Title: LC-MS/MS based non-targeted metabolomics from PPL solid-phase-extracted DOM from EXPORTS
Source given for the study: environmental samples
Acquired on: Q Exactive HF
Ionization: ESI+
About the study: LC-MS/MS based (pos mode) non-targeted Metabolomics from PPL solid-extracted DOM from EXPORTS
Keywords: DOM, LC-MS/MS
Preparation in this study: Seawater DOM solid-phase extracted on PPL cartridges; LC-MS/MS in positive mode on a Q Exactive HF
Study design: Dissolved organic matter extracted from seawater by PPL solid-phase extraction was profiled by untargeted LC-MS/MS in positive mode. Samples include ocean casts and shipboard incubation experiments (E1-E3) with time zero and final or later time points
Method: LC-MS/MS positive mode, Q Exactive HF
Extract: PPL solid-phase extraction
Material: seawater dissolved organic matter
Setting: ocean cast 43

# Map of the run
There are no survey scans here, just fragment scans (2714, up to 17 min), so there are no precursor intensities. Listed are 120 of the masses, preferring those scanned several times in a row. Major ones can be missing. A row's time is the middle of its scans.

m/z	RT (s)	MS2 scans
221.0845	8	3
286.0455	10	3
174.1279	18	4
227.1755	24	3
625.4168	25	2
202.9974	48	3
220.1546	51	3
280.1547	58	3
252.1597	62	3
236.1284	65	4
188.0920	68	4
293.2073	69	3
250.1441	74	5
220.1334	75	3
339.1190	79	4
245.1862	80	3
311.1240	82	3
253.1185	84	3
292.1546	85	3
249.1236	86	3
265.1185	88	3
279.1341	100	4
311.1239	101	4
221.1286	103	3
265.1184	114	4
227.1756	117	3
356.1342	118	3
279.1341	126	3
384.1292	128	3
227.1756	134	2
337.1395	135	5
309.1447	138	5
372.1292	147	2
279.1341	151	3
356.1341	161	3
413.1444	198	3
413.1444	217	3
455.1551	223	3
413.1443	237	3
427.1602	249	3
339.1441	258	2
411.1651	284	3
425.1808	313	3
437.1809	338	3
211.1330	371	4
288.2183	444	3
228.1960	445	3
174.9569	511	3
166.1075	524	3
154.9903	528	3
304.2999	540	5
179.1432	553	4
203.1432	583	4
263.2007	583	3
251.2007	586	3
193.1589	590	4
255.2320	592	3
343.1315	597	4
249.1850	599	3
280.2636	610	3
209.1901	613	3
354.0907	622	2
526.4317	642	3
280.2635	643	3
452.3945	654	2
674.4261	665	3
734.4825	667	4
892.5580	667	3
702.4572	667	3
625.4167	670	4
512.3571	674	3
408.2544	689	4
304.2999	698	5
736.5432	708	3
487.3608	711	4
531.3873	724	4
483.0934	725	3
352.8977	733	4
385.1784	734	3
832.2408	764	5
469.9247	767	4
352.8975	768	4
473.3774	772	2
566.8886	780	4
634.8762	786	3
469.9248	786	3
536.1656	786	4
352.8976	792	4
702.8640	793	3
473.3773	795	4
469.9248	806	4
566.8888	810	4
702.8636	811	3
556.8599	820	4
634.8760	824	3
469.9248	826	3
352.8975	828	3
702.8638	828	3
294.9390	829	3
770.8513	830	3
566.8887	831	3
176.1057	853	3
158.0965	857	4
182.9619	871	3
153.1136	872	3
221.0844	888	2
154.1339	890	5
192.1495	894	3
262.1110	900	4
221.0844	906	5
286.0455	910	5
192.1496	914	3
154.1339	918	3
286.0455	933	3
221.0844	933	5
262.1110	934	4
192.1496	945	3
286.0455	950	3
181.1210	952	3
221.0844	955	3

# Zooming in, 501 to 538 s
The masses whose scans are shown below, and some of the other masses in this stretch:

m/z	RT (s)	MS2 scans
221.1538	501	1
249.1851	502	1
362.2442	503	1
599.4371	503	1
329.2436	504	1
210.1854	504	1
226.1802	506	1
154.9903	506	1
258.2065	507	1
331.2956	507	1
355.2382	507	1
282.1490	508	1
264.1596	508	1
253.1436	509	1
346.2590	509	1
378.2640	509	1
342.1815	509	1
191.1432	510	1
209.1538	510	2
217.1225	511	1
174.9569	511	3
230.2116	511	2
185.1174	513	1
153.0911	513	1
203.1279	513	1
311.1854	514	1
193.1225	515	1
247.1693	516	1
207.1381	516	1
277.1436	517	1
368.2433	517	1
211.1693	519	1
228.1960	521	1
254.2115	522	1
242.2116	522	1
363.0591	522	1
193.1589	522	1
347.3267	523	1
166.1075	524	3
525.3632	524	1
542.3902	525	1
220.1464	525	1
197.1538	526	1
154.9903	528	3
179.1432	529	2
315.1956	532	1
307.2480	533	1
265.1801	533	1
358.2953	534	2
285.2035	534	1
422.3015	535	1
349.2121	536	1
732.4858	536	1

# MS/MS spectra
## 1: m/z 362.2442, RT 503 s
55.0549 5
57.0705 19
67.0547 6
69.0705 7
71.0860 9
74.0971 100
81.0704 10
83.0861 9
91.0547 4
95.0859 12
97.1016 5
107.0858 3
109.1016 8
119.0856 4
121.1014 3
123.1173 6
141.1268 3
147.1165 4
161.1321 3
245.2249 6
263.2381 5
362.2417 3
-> Formula candidates: C20H32N3O3+, score 0.72. If right, neutral C20H31N3O3, [M+H]+. If C20H32N3O3+: peaks explained: 263.2381 C18H31O+, 147.1165 C11H15+, 123.1173 C9H15+, 109.1016 C8H13+, 97.1016 C7H13+, 95.0859 C7H11+, 83.0861 C6H11+, 81.0704 C6H9+, 74.0971 C4H12N+, 71.0860 C5H11+, 69.0705 C5H9+, 67.0547 C5H7+, 57.0705 C4H9+, 55.0549 C4H7+.

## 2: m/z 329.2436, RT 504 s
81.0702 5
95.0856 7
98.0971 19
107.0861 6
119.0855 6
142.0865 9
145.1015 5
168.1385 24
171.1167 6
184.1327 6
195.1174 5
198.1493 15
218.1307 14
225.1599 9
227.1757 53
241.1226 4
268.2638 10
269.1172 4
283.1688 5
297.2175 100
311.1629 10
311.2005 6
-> Ion formula probably C17H33N2O4+.
Annotated peaks: 81.0702 C6H9+; 95.0856 C7H11+; 98.0971 C6H12N+; 107.0861 C8H11+; 119.0855 C9H11+; 142.0865 C7H12NO2+; 145.1015 C11H13+; 168.1385 C10H18NO+; 171.1167 C13H15+; 198.1493 C11H20NO2+; 218.1307 C14H18O2+•; 225.1599 C12H21N2O2+; 227.1757 C12H23N2O2+; 297.2175 C16H29N2O3+ (loss of CH4O)

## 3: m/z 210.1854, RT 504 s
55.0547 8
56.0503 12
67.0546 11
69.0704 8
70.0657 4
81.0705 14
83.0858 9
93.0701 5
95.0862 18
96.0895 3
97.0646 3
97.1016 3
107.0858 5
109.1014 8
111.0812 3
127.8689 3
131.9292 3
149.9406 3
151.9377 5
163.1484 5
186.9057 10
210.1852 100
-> Composition C13H24NO+; not identified further.
Chance of each structure for C13H25NO2 [M+H-H2O]+: 13-aminotridec-8-enoic acid, NCCCCC=CCCCCCCC(=O)O (0.10); not listed (0.90)
Annotated peaks: 55.0547 C4H7+; 56.0503 C3H6N+; 67.0546 C5H7+; 69.0704 C5H9+; 70.0657 C4H8N+; 81.0705 C6H9+; 83.0858 C6H11+; 93.0701 C7H9+; 95.0862 C7H11+; 97.0646 C6H9O+; 97.1016 C7H13+; 107.0858 C8H11+; 109.1014 C8H13+; 111.0812 C7H11O+ (loss of C6H13N); 163.1484 C12H19+ (loss of CH5NO); 210.1852 C13H24NO+ (precursor)

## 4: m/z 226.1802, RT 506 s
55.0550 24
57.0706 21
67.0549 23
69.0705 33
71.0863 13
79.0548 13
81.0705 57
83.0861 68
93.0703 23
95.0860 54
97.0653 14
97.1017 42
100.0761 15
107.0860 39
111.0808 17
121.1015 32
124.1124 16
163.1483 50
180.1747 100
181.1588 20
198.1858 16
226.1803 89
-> Composition C13H24NO2+; not identified further.
Annotated peaks: 55.0550 C4H7+; 57.0706 C4H9+; 67.0549 C5H7+; 69.0705 C5H9+; 71.0863 C5H11+; 79.0548 C6H7+; 81.0705 C6H9+; 83.0861 C6H11+; 93.0703 C7H9+; 95.0860 C7H11+; 97.0653 C6H9O+; 97.1017 C7H13+; 100.0761 C5H10NO+; 107.0860 C8H11+; 111.0808 C7H11O+; 121.1015 C9H13+; 124.1124 C8H14N+; 163.1483 C12H19+ (loss of CH5NO2); 180.1747 C12H22N+ (loss of CH2O2); 181.1588 C12H21O+ (loss of CH3NO); 198.1858 C12H24NO+ (loss of CO); 226.1803 C13H24NO2+ (precursor)

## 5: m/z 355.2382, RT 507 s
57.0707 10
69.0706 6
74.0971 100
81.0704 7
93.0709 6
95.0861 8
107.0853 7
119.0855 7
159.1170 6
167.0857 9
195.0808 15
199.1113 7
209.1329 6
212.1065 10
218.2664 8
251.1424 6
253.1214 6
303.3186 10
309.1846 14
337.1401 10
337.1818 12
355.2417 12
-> Composition C22H31N2O2+; not identified further.
Annotated peaks: 57.0707 C4H9+; 69.0706 C5H9+; 74.0971 C4H12N+; 81.0704 C6H9+; 93.0709 C7H9+; 95.0861 C7H11+; 107.0853 C8H11+; 119.0855 C9H11+; 159.1170 C12H15+; 167.0857 C13H11+; 195.0808 C14H11O+; 209.1329 C16H17+; 355.2417 C22H31N2O2+ (precursor)

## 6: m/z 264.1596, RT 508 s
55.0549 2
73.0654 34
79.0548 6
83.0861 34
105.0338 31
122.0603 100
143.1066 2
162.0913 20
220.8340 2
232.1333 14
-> Ion C15H22NO3+, likely [M+H]+ of C15H21NO3; structure open.
Chance of each structure for C15H21NO3 [M+H]+: COC(=O)C(C)(C)C(C)(C)NC(=O)c1ccccc1 (in silico) (0.19); not listed (0.81)
Annotated peaks: 73.0654 C4H9O+; 79.0548 C6H7+; 83.0861 C6H11+; 105.0338 C7H5O+; 122.0603 C7H8NO+; 162.0913 C10H12NO+; 232.1333 C14H18NO2+ (loss of CH4O)

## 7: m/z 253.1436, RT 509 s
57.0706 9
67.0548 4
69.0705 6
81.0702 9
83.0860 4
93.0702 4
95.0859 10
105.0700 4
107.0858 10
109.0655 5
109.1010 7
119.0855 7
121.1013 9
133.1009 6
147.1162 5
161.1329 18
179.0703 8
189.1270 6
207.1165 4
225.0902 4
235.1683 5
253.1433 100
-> Composition C14H21O4+; not identified further.
Annotated peaks: 57.0706 C4H9+; 67.0548 C5H7+; 69.0705 C5H9+; 81.0702 C6H9+; 83.0860 C6H11+; 93.0702 C7H9+; 95.0859 C7H11+; 105.0700 C8H9+; 107.0858 C8H11+; 109.0655 C7H9O+; 109.1010 C8H13+; 119.0855 C9H11+; 121.1013 C9H13+; 133.1009 C10H13+; 161.1329 C12H17+ (loss of C2H4O4); 179.0703 C10H11O3+ (loss of C4H10O); 253.1433 C14H21O4+ (precursor)

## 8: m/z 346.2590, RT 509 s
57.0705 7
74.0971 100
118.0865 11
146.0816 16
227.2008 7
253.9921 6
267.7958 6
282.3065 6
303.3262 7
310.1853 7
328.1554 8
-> Ion formula probably C18H36NO5+.
Annotated peaks: 57.0705 C4H9+; 74.0971 C4H12N+; 118.0865 C5H12NO2+; 146.0816 C6H12NO3+; 227.2008 C14H27O2+

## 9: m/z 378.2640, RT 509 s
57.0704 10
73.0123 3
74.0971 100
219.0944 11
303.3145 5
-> Composition C22H36NO4+; not identified further.
Chance of each structure for C22H35NO4 [M+H]+: p-nitrophenyl palmitate, CCCCCCCCCCCCCCCC(=O)Oc1ccc([N+](=O)[O-])cc1 (0.08); pentadecyl 4-nitrobenzoate, CCCCCCCCCCCCCCCOC(=O)c1ccc([N+](=O)[O-])cc1 (0.03); not listed (0.89)
Annotated peaks: 57.0704 C4H9+; 74.0971 C4H12N+

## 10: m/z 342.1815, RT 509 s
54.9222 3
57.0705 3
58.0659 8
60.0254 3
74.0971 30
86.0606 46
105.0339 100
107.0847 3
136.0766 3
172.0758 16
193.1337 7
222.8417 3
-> Formula C19H23N3O3 ([M+H]+), rings plus double bonds: 10. No structure assigned.
Annotated peaks: 58.0659 C3H8N+; 74.0971 C4H12N+; 86.0606 C4H8NO+; 105.0339 C7H5O+; 172.0758 C11H10NO+; 193.1337 C11H17N2O+

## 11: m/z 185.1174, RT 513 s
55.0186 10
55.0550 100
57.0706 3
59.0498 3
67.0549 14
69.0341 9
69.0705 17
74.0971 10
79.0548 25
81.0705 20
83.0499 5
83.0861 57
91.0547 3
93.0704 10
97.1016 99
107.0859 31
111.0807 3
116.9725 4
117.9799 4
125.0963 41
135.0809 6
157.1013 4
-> Composition C10H17O3+; not identified further.
Chance of each structure for C10H18O4 [M+H-H2O]+: COC(=O)CCCCCCCC(=O)O (0.22); Sebacic acid, O=C(O)CCCCCCCCC(=O)O (0.04); not listed (0.74)
Annotated peaks: 55.0186 C3H3O+; 55.0550 C4H7+; 67.0549 C5H7+; 69.0341 C4H5O+; 69.0705 C5H9+; 79.0548 C6H7+; 81.0705 C6H9+; 83.0499 C5H7O+; 83.0861 C6H11+; 93.0704 C7H9+ (loss of C3H8O3); 97.1016 C7H13+ (loss of C3H4O3); 107.0859 C8H11+ (loss of C2H6O3); 125.0963 C8H13O+ (loss of C2H4O2); 135.0809 C9H11O+

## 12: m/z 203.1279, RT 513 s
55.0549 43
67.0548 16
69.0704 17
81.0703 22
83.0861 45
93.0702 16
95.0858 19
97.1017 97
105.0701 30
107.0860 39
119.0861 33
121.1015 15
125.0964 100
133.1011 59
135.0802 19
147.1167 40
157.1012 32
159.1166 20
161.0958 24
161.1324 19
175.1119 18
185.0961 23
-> Ion C10H19O4+, likely [M+H]+ of C10H18O4; structure open.
Chance of each structure for C10H18O4 [M+H]+: COC(=O)CCCCCCCC(=O)O (0.30); Sebacic acid, O=C(O)CCCCCCCCC(=O)O (0.15); not listed (0.55)
Annotated peaks: 55.0549 C4H7+; 67.0548 C5H7+; 69.0704 C5H9+; 81.0703 C6H9+; 83.0861 C6H11+; 93.0702 C7H9+; 95.0858 C7H11+; 97.1017 C7H13+; 105.0701 C8H9+; 107.0860 C8H11+; 119.0861 C9H11+; 121.1015 C9H13+; 125.0964 C8H13O+ (loss of C2H6O3); 135.0802 C9H11O+

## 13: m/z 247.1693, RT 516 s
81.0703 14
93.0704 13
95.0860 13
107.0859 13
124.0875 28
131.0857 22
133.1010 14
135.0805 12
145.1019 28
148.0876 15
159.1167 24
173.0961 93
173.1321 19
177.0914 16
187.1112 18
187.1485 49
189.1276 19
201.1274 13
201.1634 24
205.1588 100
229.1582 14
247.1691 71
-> Composition C16H23O2+; not identified further.
Annotated peaks: 81.0703 C6H9+; 93.0704 C7H9+; 95.0860 C7H11+; 107.0859 C8H11+; 131.0857 C10H11+; 133.1010 C10H13+; 135.0805 C9H11O+; 145.1019 C11H13+; 159.1167 C12H15+ (loss of C4H8O2); 173.0961 C12H13O+ (loss of C4H10O); 173.1321 C13H17+ (loss of C3H6O2); 177.0914 C11H13O2+ (loss of C5H10); 187.1485 C14H19+ (loss of C2H4O2); 189.1276 C13H17O+ (loss of C3H6O); 201.1274 C14H17O+ (loss of C2H6O); 205.1588 C14H21O+ (loss of C2H2O); 247.1691 C16H23O2+ (precursor)

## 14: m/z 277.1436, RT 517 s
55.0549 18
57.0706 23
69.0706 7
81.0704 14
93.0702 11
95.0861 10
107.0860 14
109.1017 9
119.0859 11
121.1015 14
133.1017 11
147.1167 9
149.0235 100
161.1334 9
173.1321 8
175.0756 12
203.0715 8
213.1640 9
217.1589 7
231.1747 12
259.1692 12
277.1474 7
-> Ion C16H21O4+, likely [M+H]+ of C16H20O4; structure open.
Annotated peaks: 55.0549 C4H7+; 57.0706 C4H9+; 69.0706 C5H9+; 81.0704 C6H9+; 93.0702 C7H9+; 95.0861 C7H11+; 107.0860 C8H11+; 109.1017 C8H13+; 119.0859 C9H11+; 121.1015 C9H13+; 133.1017 C10H13+; 147.1167 C11H15+; 149.0235 C8H5O3+; 161.1334 C12H17+; 175.0756 C11H11O2+; 203.0715 C12H11O3+ (loss of C4H10O); 277.1474 C16H21O4+ (precursor)

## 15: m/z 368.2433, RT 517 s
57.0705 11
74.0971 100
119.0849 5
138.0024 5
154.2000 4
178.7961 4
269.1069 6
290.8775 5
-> Composition C20H34NO5+; not identified further.
Annotated peaks: 57.0705 C4H9+; 119.0849 C9H11+

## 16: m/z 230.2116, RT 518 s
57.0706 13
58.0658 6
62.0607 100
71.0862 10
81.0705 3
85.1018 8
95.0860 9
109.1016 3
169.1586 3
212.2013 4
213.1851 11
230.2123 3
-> [M+H]+ of C13H27NO2; a weak lead is N-(2-hydroxyethyl)undecanamide, CCCCCCCCCCC(=O)NCCO or something close to it.
Annotated peaks: 57.0706 C4H9+; 58.0658 C3H8N+; 62.0607 C2H8NO+; 71.0862 C5H11+; 85.1018 C6H13+; 95.0860 C7H11+; 212.2013 C13H26NO+ (loss of H2O); 213.1851 C13H25O2+ (loss of NH3); 230.2123 C13H28NO2+ (precursor)

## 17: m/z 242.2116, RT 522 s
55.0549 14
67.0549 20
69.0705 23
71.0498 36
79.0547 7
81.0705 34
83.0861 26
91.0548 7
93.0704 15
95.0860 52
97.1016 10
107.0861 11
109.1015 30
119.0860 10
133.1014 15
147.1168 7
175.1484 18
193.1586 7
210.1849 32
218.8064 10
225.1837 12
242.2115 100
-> Composition C14H28NO2+; not identified further.
Annotated peaks: 55.0549 C4H7+; 67.0549 C5H7+; 69.0705 C5H9+; 71.0498 C4H7O+; 79.0547 C6H7+; 81.0705 C6H9+; 83.0861 C6H11+; 91.0548 C7H7+; 93.0704 C7H9+; 95.0860 C7H11+; 97.1016 C7H13+; 107.0861 C8H11+; 109.1015 C8H13+; 119.0860 C9H11+; 133.1014 C10H13+; 147.1168 C11H15+; 175.1484 C13H19+; 193.1586 C13H21O+; 242.2115 C14H28NO2+ (precursor)

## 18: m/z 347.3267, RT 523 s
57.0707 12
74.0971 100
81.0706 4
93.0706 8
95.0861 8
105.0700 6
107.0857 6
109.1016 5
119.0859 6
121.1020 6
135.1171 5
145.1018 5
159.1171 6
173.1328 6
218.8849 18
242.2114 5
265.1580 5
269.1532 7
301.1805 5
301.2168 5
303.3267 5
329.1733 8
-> Ion formula probably C19H43N2O3+.
Annotated peaks: 57.0707 C4H9+; 74.0971 C4H12N+; 81.0706 C6H9+; 93.0706 C7H9+; 95.0861 C7H11+; 105.0700 C8H9+; 107.0857 C8H11+; 109.1016 C8H13+; 119.0859 C9H11+; 121.1020 C9H13+; 135.1171 C10H15+; 145.1018 C11H13+; 159.1171 C12H15+; 173.1328 C13H17+

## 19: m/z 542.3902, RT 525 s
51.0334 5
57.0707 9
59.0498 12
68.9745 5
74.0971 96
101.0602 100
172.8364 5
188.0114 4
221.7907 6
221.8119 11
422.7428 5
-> Ion formula probably C26H56NO10+. This ion alone may not settle the call.
Annotated peaks: 57.0707 C4H9+; 59.0498 C3H7O+; 101.0602 C5H9O2+

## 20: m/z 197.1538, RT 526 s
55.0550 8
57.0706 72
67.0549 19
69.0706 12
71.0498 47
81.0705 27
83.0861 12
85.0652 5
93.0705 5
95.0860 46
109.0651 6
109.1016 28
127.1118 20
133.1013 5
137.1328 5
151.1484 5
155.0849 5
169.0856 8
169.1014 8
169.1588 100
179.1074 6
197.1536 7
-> Composition C12H21O2+; not identified further.
Annotated peaks: 55.0550 C4H7+; 57.0706 C4H9+; 67.0549 C5H7+; 69.0706 C5H9+; 71.0498 C4H7O+; 81.0705 C6H9+; 83.0861 C6H11+; 85.0652 C5H9O+; 93.0705 C7H9+; 95.0860 C7H11+; 109.0651 C7H9O+ (loss of C5H12O); 109.1016 C8H13+ (loss of C4H8O2); 127.1118 C8H15O+ (loss of C4H6O); 133.1013 C10H13+; 137.1328 C10H17+ (loss of C2H4O2); 151.1484 C11H19+ (loss of CH2O2); 169.1588 C11H21O+ (loss of CO); 197.1536 C12H21O2+ (precursor)

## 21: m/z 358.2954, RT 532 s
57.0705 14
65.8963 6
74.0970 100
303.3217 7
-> Ion formula probably C20H40NO4+.
Annotated peaks: 57.0705 C4H9+; 74.0970 C4H12N+

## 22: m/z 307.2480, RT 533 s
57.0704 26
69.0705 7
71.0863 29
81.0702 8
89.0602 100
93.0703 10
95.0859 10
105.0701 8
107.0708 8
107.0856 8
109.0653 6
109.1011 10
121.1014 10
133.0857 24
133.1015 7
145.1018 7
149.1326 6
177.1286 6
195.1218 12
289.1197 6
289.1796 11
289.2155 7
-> Ion C16H35O5+, likely [M+H]+ of C16H34O5; structure open.
Chance of each structure for C16H34O5 [M+H]+: CCCCCCCCOCCOCCOCCOCCO (0.12); not listed (0.88)
Annotated peaks: 57.0704 C4H9+; 69.0705 C5H9+; 71.0863 C5H11+; 81.0702 C6H9+; 89.0602 C4H9O2+; 93.0703 C7H9+; 95.0859 C7H11+; 105.0701 C8H9+; 107.0708 C4H11O3+; 107.0856 C8H11+; 109.0653 C7H9O+; 109.1011 C8H13+; 121.1014 C9H13+; 133.0857 C6H13O3+; 133.1015 C10H13+; 145.1018 C11H13+; 149.1326 C11H17+

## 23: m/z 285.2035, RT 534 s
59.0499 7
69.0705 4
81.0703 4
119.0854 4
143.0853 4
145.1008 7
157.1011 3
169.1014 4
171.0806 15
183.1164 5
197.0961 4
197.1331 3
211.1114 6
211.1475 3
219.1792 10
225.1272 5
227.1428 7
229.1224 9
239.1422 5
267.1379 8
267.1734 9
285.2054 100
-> Fragments with one fitting formula: 81.0703 C6H9+, 69.0705 C5H9+.

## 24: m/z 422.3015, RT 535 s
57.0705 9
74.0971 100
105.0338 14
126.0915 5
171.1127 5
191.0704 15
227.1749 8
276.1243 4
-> Ion C23H40N3O4+; neutral C23H39N3O4, RDBE 6; structure open.
Annotated peaks: 57.0705 C4H9+; 74.0971 C4H12N+; 105.0338 C7H5O+; 126.0915 C7H12NO+; 171.1127 C8H15N2O2+; 191.0704 C11H11O3+

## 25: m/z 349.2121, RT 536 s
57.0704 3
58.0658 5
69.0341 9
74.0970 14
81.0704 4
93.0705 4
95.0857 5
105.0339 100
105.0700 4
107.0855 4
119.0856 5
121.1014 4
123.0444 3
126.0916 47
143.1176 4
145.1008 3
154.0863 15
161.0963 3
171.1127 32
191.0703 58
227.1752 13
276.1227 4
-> Ion C19H29N2O4+, likely [M+H]+ of C19H28N2O4; structure open.
Annotated peaks: 58.0658 C3H8N+; 69.0341 C4H5O+; 74.0970 C4H12N+; 81.0704 C6H9+; 93.0705 C7H9+; 95.0857 C7H11+; 105.0339 C7H5O+; 105.0700 C8H9+; 107.0855 C8H11+; 119.0856 C9H11+; 126.0916 C7H12NO+; 154.0863 C8H12NO2+; 171.1127 C8H15N2O2+; 191.0703 C11H11O3+; 227.1752 C12H23N2O2+

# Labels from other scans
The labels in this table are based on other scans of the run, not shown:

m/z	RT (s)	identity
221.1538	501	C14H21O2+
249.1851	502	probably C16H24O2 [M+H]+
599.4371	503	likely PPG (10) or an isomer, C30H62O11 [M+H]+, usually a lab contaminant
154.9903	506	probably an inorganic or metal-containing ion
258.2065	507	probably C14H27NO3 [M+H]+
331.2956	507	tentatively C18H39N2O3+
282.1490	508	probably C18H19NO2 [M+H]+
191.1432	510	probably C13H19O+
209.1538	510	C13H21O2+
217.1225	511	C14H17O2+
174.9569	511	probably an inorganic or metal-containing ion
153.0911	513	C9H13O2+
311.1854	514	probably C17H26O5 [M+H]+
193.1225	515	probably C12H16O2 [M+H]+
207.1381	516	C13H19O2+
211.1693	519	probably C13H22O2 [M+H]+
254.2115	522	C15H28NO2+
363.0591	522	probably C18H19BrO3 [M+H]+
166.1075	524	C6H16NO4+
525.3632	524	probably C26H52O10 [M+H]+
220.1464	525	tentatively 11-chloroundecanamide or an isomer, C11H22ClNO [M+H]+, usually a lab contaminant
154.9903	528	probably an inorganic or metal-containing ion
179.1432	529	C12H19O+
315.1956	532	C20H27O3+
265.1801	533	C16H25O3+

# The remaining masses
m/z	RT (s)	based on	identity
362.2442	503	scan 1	no label
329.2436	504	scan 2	tentatively C17H33N2O4+
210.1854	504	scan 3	C13H24NO+
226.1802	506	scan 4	C13H24NO2+
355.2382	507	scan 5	C22H31N2O2+
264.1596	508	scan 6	probably C15H21NO3 [M+H]+
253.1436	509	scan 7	C14H21O4+
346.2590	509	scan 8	tentatively C18H36NO5+
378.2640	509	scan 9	C22H36NO4+
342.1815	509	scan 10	probably C19H23N3O3 [M+H]+
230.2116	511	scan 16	tentatively N-(2-hydroxyethyl)undecanamide or an isomer, C13H27NO2 [M+H]+
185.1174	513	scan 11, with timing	probably [M+H-H2O]+ of the molecule that gives 203.1279 (C10H18O4)
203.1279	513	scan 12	probably C10H18O4 [M+H]+
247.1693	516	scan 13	C16H23O2+
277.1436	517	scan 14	probably C16H20O4 [M+H]+
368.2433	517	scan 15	C20H34NO5+
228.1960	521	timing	probably [M+NH4]+ of the molecule that gives 211.1693 (C13H22O2)
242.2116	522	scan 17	C14H28NO2+
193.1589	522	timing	probably [M+H-H2O]+ of the molecule that gives 211.1693 (C13H22O2)
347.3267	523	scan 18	tentatively C19H43N2O3+
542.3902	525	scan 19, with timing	probably [M+NH4]+ of the molecule that gives 525.3632 (C26H52O10)
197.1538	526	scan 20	C12H21O2+
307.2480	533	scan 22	probably C16H34O5 [M+H]+
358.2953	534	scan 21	tentatively C20H40NO4+
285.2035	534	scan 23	no label
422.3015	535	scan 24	C23H40N3O4+
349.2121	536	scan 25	probably C19H28N2O4 [M+H]+
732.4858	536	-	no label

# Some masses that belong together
- At 513 s, 2 masses probably come from one molecule, C10H18O4: 203.1279 [M+H]+ and 185.1174 [M+H-H2O]+.
- At 519 s, 3 masses probably come from one molecule, C13H22O2: 211.1693 [M+H]+, 228.1960 [M+NH4]+ and 193.1589 [M+H-H2O]+.
- At 524 s, 2 masses probably come from one molecule, C26H52O10: 525.3632 [M+H]+ and 542.3902 [M+NH4]+.